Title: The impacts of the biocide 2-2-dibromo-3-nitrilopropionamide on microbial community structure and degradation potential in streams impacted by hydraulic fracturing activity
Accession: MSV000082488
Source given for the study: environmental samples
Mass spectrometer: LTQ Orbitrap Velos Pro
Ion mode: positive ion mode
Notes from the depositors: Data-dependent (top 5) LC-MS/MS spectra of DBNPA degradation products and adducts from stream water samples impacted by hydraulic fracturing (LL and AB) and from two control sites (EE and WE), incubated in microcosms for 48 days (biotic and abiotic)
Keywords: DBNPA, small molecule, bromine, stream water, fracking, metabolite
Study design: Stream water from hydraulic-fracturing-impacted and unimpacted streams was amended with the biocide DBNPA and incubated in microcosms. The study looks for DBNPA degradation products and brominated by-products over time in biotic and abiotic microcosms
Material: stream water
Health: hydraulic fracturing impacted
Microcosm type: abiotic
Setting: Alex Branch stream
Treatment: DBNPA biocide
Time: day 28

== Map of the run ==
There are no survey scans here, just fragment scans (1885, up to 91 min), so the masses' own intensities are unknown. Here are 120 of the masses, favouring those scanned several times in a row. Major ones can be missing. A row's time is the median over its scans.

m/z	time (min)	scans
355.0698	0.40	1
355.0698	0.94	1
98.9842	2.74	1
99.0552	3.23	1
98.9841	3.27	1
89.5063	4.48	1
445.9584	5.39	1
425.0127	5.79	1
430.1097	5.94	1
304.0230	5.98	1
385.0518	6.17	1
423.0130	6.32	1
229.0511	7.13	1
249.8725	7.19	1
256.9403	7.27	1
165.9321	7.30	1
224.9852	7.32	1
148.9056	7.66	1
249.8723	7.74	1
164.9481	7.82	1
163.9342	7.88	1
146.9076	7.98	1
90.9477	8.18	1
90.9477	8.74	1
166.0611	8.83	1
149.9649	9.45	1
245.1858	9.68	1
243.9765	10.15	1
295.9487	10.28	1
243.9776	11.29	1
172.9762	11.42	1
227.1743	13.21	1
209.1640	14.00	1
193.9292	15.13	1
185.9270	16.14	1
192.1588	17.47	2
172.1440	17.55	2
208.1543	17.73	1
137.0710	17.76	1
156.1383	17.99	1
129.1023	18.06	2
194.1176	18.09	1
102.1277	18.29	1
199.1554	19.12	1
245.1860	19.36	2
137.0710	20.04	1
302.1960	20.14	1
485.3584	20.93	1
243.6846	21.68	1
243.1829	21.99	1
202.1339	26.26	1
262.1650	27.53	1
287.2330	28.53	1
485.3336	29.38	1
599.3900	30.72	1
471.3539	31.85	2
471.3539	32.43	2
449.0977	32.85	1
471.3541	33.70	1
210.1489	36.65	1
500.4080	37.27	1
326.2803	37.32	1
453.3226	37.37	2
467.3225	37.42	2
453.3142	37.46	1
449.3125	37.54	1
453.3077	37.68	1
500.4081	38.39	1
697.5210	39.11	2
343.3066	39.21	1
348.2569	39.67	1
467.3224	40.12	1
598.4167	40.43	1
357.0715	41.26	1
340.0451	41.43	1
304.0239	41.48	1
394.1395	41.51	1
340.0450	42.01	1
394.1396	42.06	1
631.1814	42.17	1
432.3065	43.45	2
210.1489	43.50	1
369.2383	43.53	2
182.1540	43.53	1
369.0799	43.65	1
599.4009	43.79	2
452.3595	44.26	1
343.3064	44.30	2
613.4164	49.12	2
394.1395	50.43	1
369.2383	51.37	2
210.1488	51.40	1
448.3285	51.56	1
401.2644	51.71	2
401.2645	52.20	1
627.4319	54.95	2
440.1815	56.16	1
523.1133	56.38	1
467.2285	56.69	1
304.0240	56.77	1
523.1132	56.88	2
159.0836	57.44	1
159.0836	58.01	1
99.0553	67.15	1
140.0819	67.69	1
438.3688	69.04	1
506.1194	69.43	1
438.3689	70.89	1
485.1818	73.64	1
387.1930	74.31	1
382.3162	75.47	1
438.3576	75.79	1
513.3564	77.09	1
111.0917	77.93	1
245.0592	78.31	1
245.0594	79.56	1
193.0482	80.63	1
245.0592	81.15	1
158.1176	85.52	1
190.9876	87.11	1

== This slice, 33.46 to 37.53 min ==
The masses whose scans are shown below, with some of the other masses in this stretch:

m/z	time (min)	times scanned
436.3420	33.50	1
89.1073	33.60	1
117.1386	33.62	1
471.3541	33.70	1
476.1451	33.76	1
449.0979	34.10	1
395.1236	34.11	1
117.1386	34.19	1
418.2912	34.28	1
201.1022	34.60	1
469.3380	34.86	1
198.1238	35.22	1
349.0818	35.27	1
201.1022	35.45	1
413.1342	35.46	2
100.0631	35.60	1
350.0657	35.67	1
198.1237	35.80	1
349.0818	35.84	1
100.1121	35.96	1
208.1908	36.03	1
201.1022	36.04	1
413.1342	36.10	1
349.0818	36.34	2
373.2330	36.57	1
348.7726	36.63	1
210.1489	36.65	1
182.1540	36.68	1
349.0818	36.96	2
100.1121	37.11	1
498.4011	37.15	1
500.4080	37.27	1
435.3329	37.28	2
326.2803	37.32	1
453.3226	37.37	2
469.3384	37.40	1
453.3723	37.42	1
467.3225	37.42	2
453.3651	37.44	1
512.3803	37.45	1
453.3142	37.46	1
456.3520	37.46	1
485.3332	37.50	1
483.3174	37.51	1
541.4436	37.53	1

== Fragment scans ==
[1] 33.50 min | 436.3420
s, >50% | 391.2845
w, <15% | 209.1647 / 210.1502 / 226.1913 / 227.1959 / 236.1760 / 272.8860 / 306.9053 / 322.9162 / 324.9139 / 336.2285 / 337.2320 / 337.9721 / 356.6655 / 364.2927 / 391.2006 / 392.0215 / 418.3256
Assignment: Ion formula probably C26H46NO4+. (p = 0.69).
Peak formulas, by exact mass:
- 336.2285 = C20H32O4+•
- 391.2845 = C24H39O4+ (loss of C2H7N)

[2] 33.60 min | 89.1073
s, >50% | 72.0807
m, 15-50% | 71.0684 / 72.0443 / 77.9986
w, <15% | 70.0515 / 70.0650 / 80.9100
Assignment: [M+H]+ of C4H12N2; best candidate, uncertain: Putrescine, NCCCCN. (p = 0.59). Class: Organonitrogen compounds.
Peak formulas, by exact mass:
- 72.0807 = C4H10N+ (loss of NH3)
Structure candidates for C4H12N2 [M+H]+, most likely first:
- Putrescine, NCCCCN: 59%
- not listed: 41%

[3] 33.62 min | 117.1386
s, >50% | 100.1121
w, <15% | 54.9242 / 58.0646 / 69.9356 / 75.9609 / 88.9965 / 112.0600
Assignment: Ion C6H17N2+, likely [M+H]+ of C6H16N2; structure open. (p = 0.99). Class: Organonitrogen compounds.
Peak formulas, by exact mass:
- 58.0646 = C3H8N+ (loss of C3H9N)
- 100.1121 = C6H14N+ (loss of NH3)
Structure candidates for C6H16N2 [M+H]+, most likely first:
- 1,6-Hexanediamine, NCCCCCCN: 26%
- not listed: 74%

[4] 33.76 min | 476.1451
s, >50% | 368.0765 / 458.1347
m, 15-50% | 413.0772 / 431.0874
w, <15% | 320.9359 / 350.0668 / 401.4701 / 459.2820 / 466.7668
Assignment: Formula candidates: C25H22N3O7+, score 0.30. Neutral losses: H2O to 458.1347, C2H7N to 431.0874.

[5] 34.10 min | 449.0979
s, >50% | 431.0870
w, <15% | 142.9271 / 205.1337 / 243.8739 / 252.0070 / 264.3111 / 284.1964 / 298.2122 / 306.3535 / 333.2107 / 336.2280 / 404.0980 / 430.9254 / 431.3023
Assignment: Formula candidates: C23H17N2O8+, score 0.53; C20H18FN2O9+, score 0.16. The first would be C23H16N2O8 as [M+H]+. Neutral losses: H2O to 431.0870.

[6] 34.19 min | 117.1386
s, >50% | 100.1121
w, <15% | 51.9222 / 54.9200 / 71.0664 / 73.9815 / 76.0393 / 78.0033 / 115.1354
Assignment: Ion C6H17N2+, likely [M+H]+ of C6H16N2; structure open. (p = 0.99).
Peak formulas, by exact mass:
- 100.1121 = C6H14N+ (loss of NH3)
Structure candidates for C6H16N2 [M+H]+, most likely first:
- 1,6-Hexanediamine, NCCCCCCN: 47%
- N',N'-diethylethane-1,2-diamine, CCN(CC)CCN: 7%
- 2-ethylbutane-1,3-diamine, CCC(CN)C(C)N: 5%
- not listed: 41%

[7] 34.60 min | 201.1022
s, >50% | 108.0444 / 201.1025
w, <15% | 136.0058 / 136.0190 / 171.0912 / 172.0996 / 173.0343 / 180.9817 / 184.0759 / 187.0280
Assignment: [M+H]+ of C12H12N2O: 4,4`-Oxydianiline, Nc1ccc(Oc2ccc(N)cc2)cc1. (p = 0.92).
Peak formulas, by exact mass:
- 108.0444 = C6H6NO+ (loss of C6H7N)
- 184.0759 = C12H10NO+ (loss of NH3)
- 201.1025 = C12H13N2O+ (precursor)
Structure candidates for C12H12N2O [M+H]+, most likely first:
- 4,4`-Oxydianiline, Nc1ccc(Oc2ccc(N)cc2)cc1: 92%
- not listed: 8%

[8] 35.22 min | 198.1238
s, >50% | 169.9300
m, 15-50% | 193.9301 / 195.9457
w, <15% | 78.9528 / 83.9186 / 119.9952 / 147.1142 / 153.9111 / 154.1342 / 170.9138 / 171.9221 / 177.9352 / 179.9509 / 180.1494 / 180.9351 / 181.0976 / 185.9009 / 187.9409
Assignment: Ion formula probably C9H16N3O2+. Some main peaks are unassigned, so the spectrum may be mixed.

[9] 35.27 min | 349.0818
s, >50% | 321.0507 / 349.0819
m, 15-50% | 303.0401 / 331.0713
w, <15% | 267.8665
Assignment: Formula candidates: C19H13N2O5+, score 0.68; C17H18O6P+, score 0.20. The first would be C19H12N2O5 as [M+H]+. Assuming C19H13N2O5+: assigned ions: 331.0713 C19H11N2O4+, 321.0507 C17H9N2O5+. Neutral losses: H2O to 331.0713, C2H4 to 321.0507, C2H6O to 303.0401.

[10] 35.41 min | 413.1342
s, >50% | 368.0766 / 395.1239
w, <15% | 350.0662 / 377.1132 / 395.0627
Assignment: Formula candidates: C21H21N2O7+, score 0.68. The first would be C21H20N2O7 as [M+H]+. Assuming C21H21N2O7+: fragments: 395.1239 C21H19N2O6+, 377.1132 C21H17N2O5+, 368.0766 C19H14NO7+. Neutral losses: H2O to 395.1239, 2 H2O to 377.1132, C2H7N to 368.0766.

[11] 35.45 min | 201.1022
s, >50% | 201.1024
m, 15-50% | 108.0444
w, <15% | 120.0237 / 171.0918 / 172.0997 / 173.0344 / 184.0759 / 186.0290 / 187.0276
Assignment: [M+H]+ of C12H12N2O: 4,4`-Oxydianiline, Nc1ccc(Oc2ccc(N)cc2)cc1. (p = 0.93).
Peak formulas, by exact mass:
- 108.0444 = C6H6NO+ (loss of C6H7N)
- 171.0918 = C11H11N2+ (loss of CH2O)
- 184.0759 = C12H10NO+ (loss of NH3)
- 201.1024 = C12H13N2O+ (precursor)
Structure candidates for C12H12N2O [M+H]+, most likely first:
- 4,4`-Oxydianiline, Nc1ccc(Oc2ccc(N)cc2)cc1: 93%
- not listed: 7%

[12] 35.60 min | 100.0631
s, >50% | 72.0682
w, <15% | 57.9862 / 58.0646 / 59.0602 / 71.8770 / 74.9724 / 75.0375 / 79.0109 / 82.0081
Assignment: Neutral losses: CO to 72.0682.

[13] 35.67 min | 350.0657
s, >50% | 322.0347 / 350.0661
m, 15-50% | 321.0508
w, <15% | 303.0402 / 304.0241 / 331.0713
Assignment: Neutral losses: C2H4 to 322.0347, C2H6O to 304.0241.

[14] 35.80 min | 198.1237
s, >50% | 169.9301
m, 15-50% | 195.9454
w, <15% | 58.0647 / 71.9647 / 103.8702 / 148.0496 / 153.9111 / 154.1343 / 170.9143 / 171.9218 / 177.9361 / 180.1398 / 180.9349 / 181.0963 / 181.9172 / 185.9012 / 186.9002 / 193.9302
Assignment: Ion formula probably C9H16N3O2+. Some main peaks are unassigned, so the spectrum may be mixed.

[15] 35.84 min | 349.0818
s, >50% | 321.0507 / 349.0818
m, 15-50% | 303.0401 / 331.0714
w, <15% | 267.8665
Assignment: Formula candidates: C19H13N2O5+, score 0.68; C17H18O6P+, score 0.19. The first would be C19H12N2O5 as [M+H]+. Assuming C19H13N2O5+: fragments: 331.0714 C19H11N2O4+, 321.0507 C17H9N2O5+. Neutral losses: H2O to 331.0714, C2H4 to 321.0507, C2H6O to 303.0401.

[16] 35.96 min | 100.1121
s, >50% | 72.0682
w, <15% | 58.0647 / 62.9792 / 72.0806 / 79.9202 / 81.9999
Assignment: Ion C6H14N+, likely [M+H]+ of C6H13N; structure open. Some main peaks are unassigned, so the spectrum may be mixed.

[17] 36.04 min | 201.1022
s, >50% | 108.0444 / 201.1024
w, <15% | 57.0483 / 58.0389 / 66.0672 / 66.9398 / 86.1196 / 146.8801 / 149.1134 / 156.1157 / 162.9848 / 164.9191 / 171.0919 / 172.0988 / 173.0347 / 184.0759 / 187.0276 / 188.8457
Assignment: [M+H]+ of C12H12N2O; best candidate, uncertain: 4,4`-Oxydianiline, Nc1ccc(Oc2ccc(N)cc2)cc1. The call may need more than this one scan. (p = 0.61).
Peak formulas, by exact mass:
- 108.0444 = C6H6NO+ (loss of C6H7N)
- 184.0759 = C12H10NO+ (loss of NH3)
- 201.1024 = C12H13N2O+ (precursor)
Structure candidates for C12H12N2O [M+H]+, most likely first:
- 4,4`-Oxydianiline, Nc1ccc(Oc2ccc(N)cc2)cc1: 61%
- not listed: 39%

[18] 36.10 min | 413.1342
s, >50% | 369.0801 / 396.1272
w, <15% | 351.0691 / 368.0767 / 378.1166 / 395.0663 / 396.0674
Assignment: Formula candidates: C19H20F3N2O5+, score 0.23. Neutral losses: C2H7N to 368.0767.

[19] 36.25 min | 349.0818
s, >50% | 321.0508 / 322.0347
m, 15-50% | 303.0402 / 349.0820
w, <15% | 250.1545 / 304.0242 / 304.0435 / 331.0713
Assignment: Neutral losses: H2O to 331.0713, C2H4 to 321.0508, C2H7N to 304.0242, C2H6O to 303.0402.

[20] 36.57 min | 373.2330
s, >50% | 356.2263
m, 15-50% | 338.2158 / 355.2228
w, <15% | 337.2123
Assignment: Ion formula probably C18H33N2O6+. Some main peaks are unassigned, so the spectrum may be mixed.

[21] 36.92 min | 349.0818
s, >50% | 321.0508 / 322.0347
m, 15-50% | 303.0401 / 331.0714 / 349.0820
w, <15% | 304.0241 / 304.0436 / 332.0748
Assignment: Neutral losses: H2O to 331.0714, C2H4 to 321.0508, C2H6O to 303.0401.

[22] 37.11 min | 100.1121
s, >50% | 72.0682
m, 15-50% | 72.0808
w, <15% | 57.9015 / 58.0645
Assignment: Ion C6H14N+, likely [M+H]+ of C6H13N; structure open. Some main peaks are unassigned, so the spectrum may be mixed.

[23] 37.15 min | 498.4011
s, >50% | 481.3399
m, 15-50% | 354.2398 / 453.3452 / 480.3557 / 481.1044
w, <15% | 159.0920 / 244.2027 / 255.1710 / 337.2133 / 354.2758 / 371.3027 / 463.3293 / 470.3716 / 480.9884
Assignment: Ion formula probably C26H52N5O4+. A better scan would help confirm this. Some main peaks are unassigned, so the spectrum may be mixed.

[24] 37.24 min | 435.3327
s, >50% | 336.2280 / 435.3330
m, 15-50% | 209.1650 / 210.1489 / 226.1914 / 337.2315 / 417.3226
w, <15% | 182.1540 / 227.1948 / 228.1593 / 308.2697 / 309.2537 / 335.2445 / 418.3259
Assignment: Ion formula probably C24H43N4O3+. Another ion of the same compound would help confirm this. (p = 0.78).
Peak formulas, by exact mass:
- 209.1650 = C12H21N2O+
- 210.1489 = C12H20NO2+
- 226.1914 = C12H24N3O+
- 228.1593 = C12H22NO3+
- 309.2537 = C18H33N2O2+ (loss of C6H10N2O)
- 335.2445 = C18H31N4O2+ (loss of C6H12O)
- 336.2280 = C18H30N3O3+ (loss of C6H13N)
- 417.3226 = C24H41N4O2+ (loss of H2O)
- 435.3330 = C24H43N4O3+ (precursor)

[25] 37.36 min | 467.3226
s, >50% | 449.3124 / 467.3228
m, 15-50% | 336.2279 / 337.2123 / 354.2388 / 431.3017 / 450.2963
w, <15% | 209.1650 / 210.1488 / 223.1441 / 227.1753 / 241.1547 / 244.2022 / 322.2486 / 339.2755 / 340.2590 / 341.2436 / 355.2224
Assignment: Ion formula C24H43N4O5+; adduct and structure open. (p = 0.99).
Peak formulas, by exact mass:
- 209.1650 = C12H21N2O+
- 210.1488 = C12H20NO2+
- 223.1441 = C12H19N2O2+
- 336.2279 = C18H30N3O3+ (loss of C6H13NO2)
- 337.2123 = C18H29N2O4+ (loss of C6H14N2O)
- 340.2590 = C18H34N3O3+ (loss of C6H9NO2)
- 341.2436 = C18H33N2O4+ (loss of C6H10N2O)
- 354.2388 = C18H32N3O4+ (loss of C6H11NO)
- 431.3017 = C24H39N4O3+ (loss of 2 H2O)
- 449.3124 = C24H41N4O4+ (loss of H2O)
- 450.2963 = C24H40N3O5+ (loss of NH3)
- 467.3228 = C24H43N4O5+ (precursor)

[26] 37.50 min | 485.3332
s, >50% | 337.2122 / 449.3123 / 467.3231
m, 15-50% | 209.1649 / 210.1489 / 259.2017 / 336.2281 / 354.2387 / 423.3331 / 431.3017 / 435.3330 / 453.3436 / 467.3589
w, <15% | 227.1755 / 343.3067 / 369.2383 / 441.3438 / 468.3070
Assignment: Ion C24H45N4O6+, likely [M+H]+ of C24H44N4O6; structure open. (p = 0.94).
Peak formulas, by exact mass:
- 209.1649 = C12H21N2O+
- 210.1489 = C12H20NO2+
- 227.1755 = C12H23N2O2+
- 259.2017 = C13H27N2O3+
- 336.2281 = C18H30N3O3+ (loss of C6H15NO3)
- 337.2122 = C18H29N2O4+ (loss of C6H16N2O2)
- 343.3067 = C18H39N4O2+ (loss of C6H6O4)
- 354.2387 = C18H32N3O4+ (loss of C6H13NO2)
- 369.2383 = C19H33N2O5+ (loss of C5H12N2O)
- 423.3331 = C23H43N4O3+ (loss of CH2O3)
- 431.3017 = C24H39N4O3+ (loss of 3 H2O)
- 441.3438 = C23H45N4O4+ (loss of CO2)
- 449.3123 = C24H41N4O4+ (loss of 2 H2O)
- 467.3231 = C24H43N4O5+ (loss of H2O)
- 468.3070 = C24H42N3O6+ (loss of NH3)

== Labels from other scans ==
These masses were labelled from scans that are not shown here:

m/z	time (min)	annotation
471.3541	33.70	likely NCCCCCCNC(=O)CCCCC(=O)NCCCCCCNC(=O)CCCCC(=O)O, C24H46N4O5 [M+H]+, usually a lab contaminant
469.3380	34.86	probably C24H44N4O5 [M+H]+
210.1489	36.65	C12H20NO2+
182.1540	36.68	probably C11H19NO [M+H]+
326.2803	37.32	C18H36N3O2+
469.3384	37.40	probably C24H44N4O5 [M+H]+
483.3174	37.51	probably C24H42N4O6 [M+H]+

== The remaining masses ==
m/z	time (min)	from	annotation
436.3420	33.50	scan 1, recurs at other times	tentatively C26H46NO4+ (perhaps background, or a peak's tail)
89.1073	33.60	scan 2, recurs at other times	tentatively Putrescine, C4H12N2 [M+H]+ (perhaps background, or a peak's tail)
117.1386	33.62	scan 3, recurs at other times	probably C6H16N2 [M+H]+ (perhaps background, or a peak's tail)
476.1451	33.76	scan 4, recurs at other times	unlabelled (perhaps background, or a peak's tail)
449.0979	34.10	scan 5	unlabelled
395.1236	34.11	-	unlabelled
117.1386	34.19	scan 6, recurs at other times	probably C6H16N2 [M+H]+ (perhaps background, or a peak's tail)
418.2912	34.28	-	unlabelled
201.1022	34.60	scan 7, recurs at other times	4,4`-Oxydianiline, C12H12N2O [M+H]+, usually a lab contaminant (perhaps background, or a peak's tail)
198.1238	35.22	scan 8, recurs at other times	tentatively C9H16N3O2+ (the spectrum may be mixed) (perhaps background, or a peak's tail)
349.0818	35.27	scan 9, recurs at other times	unlabelled (perhaps background, or a peak's tail)
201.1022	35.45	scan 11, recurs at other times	4,4`-Oxydianiline, C12H12N2O [M+H]+, usually a lab contaminant (perhaps background, or a peak's tail)
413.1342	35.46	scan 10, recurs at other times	unlabelled (perhaps background, or a peak's tail)
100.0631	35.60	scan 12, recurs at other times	unlabelled (perhaps background, or a peak's tail)
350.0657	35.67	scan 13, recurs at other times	unlabelled (perhaps background, or a peak's tail)
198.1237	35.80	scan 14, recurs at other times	tentatively C9H16N3O2+ (the spectrum may be mixed) (perhaps background, or a peak's tail)
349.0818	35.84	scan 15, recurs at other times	unlabelled (perhaps background, or a peak's tail)
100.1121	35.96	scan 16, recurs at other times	probably C6H13N [M+H]+ (the spectrum may be mixed) (perhaps background, or a peak's tail)
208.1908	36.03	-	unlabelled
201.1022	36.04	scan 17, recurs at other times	tentatively 4,4`-Oxydianiline, C12H12N2O [M+H]+, usually a lab contaminant (perhaps background, or a peak's tail)
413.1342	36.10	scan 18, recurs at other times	unlabelled (perhaps background, or a peak's tail)
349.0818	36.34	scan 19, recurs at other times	unlabelled (perhaps background, or a peak's tail)
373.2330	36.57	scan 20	tentatively C18H33N2O6+ (the spectrum may be mixed)
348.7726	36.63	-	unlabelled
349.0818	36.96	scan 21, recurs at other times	unlabelled (perhaps background, or a peak's tail)
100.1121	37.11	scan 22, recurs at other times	probably C6H13N [M+H]+ (the spectrum may be mixed) (perhaps background, or a peak's tail)
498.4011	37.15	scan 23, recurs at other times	tentatively C26H52N5O4+ (the spectrum may be mixed) (perhaps background, or a peak's tail)
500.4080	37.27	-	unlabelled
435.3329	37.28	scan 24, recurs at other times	tentatively C24H43N4O3+ (perhaps background, or a peak's tail)
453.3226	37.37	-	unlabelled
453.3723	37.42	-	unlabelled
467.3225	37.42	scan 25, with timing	probably [M+H-H2O]+ of the molecule that gives 485.3332 (C24H44N4O6)
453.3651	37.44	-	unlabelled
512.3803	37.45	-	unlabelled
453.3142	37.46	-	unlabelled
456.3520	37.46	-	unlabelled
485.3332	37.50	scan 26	probably C24H44N4O6 [M+H]+
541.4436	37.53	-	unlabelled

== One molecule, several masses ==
- At 37.50 min, 2 masses probably come from one molecule, C24H44N4O6: 485.3332 [M+H]+ and 467.3225 [M+H-H2O]+.